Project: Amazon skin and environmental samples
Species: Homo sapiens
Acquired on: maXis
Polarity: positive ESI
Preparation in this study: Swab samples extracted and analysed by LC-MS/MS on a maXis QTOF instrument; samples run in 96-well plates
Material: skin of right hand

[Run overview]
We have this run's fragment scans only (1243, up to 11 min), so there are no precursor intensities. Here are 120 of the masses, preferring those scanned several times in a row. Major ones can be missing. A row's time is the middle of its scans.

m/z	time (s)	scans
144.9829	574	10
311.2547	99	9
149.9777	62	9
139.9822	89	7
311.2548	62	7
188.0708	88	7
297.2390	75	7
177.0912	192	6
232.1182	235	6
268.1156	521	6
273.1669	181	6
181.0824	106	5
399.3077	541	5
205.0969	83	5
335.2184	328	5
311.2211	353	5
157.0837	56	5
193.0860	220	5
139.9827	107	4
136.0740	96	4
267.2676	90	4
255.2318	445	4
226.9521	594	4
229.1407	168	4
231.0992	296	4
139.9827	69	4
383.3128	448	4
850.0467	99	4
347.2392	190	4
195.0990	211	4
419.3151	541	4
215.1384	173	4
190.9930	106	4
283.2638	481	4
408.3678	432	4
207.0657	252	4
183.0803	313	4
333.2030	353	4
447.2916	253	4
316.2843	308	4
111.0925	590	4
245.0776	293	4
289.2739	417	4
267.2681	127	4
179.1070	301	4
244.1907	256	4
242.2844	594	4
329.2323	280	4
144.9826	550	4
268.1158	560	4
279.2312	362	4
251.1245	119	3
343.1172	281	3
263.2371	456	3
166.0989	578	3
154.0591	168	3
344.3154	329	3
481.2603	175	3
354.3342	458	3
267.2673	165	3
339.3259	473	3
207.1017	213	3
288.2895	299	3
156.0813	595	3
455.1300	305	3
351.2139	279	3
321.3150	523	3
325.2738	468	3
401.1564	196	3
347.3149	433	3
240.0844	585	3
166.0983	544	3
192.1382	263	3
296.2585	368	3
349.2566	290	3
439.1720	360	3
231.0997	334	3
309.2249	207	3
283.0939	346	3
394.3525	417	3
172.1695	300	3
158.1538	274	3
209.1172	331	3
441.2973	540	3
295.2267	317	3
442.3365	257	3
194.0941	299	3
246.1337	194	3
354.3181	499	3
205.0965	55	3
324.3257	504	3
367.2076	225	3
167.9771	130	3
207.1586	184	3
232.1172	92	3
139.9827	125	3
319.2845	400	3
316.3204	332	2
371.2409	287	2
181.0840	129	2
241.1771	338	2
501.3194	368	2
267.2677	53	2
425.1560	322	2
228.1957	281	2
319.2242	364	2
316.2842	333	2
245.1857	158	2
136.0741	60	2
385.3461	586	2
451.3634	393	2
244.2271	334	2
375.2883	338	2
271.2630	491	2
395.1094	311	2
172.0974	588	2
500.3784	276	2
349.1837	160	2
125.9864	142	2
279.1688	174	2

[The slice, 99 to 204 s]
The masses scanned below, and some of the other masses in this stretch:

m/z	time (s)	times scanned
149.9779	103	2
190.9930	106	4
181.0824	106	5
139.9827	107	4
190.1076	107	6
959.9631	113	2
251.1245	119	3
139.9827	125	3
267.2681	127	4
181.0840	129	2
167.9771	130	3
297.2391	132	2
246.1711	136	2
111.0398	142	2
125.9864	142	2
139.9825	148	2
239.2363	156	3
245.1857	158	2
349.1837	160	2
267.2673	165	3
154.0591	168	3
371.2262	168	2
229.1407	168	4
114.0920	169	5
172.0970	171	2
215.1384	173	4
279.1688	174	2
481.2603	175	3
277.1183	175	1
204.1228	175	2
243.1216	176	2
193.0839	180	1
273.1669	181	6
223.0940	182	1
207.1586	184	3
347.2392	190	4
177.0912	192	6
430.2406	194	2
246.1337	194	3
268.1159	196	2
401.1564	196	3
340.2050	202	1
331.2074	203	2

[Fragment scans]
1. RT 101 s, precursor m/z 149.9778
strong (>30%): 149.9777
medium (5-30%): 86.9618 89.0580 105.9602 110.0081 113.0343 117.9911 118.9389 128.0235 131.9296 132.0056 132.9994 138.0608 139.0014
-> Best ion formula, uncertain: C4H5ClNOS+.

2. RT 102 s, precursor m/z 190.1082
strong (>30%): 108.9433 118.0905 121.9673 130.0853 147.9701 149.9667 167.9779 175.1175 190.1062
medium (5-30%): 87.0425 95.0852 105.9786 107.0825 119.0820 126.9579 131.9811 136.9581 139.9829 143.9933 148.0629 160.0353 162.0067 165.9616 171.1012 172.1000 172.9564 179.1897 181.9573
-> Best ion formula, uncertain: C8H16NO4+. Much of the strong signal is not assigned to this ion.

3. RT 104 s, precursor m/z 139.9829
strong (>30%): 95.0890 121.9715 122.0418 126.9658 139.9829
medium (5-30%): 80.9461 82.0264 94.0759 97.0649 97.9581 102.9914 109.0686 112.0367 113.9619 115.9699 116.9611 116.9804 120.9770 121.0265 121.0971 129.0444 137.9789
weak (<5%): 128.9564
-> Neutral losses: H2O to 121.9715. No confident formula. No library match.

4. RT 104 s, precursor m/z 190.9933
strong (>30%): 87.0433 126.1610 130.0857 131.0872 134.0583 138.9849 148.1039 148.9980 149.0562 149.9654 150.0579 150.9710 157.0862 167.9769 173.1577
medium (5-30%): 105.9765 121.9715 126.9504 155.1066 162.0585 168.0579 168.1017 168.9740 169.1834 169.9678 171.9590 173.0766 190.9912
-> No confident formula. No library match.

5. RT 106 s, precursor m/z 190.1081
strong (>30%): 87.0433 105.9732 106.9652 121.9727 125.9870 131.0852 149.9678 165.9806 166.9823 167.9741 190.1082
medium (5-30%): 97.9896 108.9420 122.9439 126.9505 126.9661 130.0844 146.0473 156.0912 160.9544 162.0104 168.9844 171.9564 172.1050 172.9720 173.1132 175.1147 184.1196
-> Best ion formula, uncertain: C8H16NO4+. Much of the strong signal is not assigned to this ion.

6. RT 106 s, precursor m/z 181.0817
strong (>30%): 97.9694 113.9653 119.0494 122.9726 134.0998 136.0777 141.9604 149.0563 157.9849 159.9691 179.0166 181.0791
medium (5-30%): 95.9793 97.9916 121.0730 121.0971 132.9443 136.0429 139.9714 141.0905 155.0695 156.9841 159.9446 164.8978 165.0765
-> Neutral losses: CH4O to 149.0563. By mass alone: 121.0971 C4H13N2O2+. No confident formula. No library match.

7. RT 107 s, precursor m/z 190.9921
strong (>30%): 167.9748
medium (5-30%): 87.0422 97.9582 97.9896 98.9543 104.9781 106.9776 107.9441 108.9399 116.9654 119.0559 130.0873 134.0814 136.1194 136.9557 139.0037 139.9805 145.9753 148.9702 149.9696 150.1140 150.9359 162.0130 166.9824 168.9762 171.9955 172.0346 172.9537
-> No confident formula. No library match.

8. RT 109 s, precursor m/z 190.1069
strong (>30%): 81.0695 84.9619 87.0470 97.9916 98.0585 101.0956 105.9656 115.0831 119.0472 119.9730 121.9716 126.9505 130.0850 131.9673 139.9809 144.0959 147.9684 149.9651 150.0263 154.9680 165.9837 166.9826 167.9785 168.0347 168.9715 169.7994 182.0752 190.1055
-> Neutral losses: C2H4O2 to 130.0850. By mass alone: 81.0695 C6H9+. No confident formula. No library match.

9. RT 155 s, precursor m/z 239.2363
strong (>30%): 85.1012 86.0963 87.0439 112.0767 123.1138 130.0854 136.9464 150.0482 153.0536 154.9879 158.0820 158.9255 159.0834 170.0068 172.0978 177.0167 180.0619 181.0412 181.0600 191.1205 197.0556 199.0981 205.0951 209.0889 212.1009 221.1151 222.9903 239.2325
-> By mass alone: 85.1012 C6H13+. No confident formula. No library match.

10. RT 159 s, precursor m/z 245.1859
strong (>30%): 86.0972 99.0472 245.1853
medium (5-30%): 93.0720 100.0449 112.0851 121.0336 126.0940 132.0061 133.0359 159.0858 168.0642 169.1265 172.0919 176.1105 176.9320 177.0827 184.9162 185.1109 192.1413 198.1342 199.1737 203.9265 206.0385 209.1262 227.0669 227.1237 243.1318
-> Best ion formula, uncertain: C12H25N2O3+. A better scan would help confirm this. Much of the strong signal is not assigned to this ion.

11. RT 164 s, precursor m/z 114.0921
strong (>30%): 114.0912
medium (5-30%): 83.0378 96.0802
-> Composition C6H12NO+; not identified further.
Peak formulas, by exact mass: m/z 96.0802 C6H10N+ loss of H2O; m/z 114.0912 C6H12NO+ (precursor)

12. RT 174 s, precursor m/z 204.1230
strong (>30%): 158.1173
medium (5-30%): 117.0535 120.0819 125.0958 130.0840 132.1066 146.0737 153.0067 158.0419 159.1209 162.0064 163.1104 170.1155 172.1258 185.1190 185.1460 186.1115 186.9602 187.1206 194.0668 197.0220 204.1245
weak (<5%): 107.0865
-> Composition C9H18NO4+; not identified further. Class: Carboxylic acids and derivatives.
Peak formulas, by exact mass: m/z 107.0865 C8H11+; m/z 125.0958 C8H13O+ loss of CH5NO3; m/z 158.1173 C8H16NO2+ loss of CH2O2; m/z 186.1115 C9H16NO3+ loss of H2O; m/z 204.1245 C9H18NO4+ (precursor)

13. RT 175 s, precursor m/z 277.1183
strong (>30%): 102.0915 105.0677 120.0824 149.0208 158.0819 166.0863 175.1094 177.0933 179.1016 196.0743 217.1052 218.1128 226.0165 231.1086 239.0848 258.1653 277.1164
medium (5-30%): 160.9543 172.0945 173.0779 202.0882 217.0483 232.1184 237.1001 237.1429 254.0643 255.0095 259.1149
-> Best ion formula, uncertain: C14H17N2O4+. Much of the strong signal is not assigned to this ion.

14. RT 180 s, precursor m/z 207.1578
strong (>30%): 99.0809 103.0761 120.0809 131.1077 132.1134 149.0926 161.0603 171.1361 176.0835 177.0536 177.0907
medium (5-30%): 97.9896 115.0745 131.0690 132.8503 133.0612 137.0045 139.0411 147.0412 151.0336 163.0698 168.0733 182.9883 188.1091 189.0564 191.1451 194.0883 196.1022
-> Neutral losses: 2 H2O to 171.1361. By mass alone: 131.1077 C7H15O2+. No confident formula. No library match.

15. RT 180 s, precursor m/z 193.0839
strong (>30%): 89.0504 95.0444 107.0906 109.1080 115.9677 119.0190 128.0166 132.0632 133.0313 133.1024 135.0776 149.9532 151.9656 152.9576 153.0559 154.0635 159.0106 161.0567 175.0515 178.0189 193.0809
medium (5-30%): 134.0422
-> Composition C9H14NaO3+; not identified further. Another ion of the same compound would help confirm this. Much of the strong signal is not assigned to this ion.

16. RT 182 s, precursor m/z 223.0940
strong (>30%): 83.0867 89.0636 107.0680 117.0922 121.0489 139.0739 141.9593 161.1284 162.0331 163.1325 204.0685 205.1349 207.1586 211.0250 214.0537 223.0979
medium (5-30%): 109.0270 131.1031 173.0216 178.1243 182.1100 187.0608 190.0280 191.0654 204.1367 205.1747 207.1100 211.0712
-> No confident formula. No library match.

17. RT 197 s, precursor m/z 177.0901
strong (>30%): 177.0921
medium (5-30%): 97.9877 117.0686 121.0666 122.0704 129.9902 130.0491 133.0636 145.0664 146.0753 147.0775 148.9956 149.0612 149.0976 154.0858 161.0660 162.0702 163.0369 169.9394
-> Best ion formula, uncertain: C11H13O2+. A better scan would help confirm this.

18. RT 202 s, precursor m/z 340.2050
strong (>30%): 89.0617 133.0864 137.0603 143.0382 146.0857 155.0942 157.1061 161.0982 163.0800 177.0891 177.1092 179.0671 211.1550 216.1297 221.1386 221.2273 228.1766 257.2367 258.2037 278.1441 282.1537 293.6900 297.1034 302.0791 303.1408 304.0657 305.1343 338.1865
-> By mass alone: 133.0864 C6H13O3+. Possible markers: 133.0864 (polyethylene glycol unit). No confident formula. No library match.

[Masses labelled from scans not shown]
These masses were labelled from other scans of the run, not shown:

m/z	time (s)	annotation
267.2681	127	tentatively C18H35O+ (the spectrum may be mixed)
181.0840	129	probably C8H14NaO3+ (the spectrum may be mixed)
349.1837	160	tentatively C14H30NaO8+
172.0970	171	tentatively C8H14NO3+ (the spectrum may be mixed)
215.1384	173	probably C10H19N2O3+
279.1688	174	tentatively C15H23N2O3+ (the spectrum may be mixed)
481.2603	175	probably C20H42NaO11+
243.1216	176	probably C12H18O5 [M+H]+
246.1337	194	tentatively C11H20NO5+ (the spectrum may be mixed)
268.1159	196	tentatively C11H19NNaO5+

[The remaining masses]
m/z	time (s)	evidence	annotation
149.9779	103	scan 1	tentatively C4H5ClNOS+
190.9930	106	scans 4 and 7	unassigned
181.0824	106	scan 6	unassigned
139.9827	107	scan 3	unassigned
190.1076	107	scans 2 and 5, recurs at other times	tentatively C8H16NO4+ (the spectrum may be mixed) (perhaps background, or a peak's tail)
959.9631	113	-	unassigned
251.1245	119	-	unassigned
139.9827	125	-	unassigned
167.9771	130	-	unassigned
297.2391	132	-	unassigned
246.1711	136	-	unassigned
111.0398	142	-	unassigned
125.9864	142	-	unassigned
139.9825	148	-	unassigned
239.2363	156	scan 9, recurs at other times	unassigned (perhaps background, or a peak's tail)
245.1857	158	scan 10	tentatively C12H25N2O3+ (the spectrum may be mixed)
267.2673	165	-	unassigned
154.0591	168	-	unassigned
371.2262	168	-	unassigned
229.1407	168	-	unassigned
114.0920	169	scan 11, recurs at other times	C6H12NO+ (perhaps background, or a peak's tail)
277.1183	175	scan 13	tentatively C14H17N2O4+ (the spectrum may be mixed)
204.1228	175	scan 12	C9H18NO4+
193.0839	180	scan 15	probably C9H14NaO3+ (the spectrum may be mixed)
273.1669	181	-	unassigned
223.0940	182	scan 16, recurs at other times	unassigned (perhaps background, or a peak's tail)
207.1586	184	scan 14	unassigned
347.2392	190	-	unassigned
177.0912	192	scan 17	tentatively C11H13O2+
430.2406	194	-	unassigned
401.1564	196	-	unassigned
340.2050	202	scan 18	unassigned
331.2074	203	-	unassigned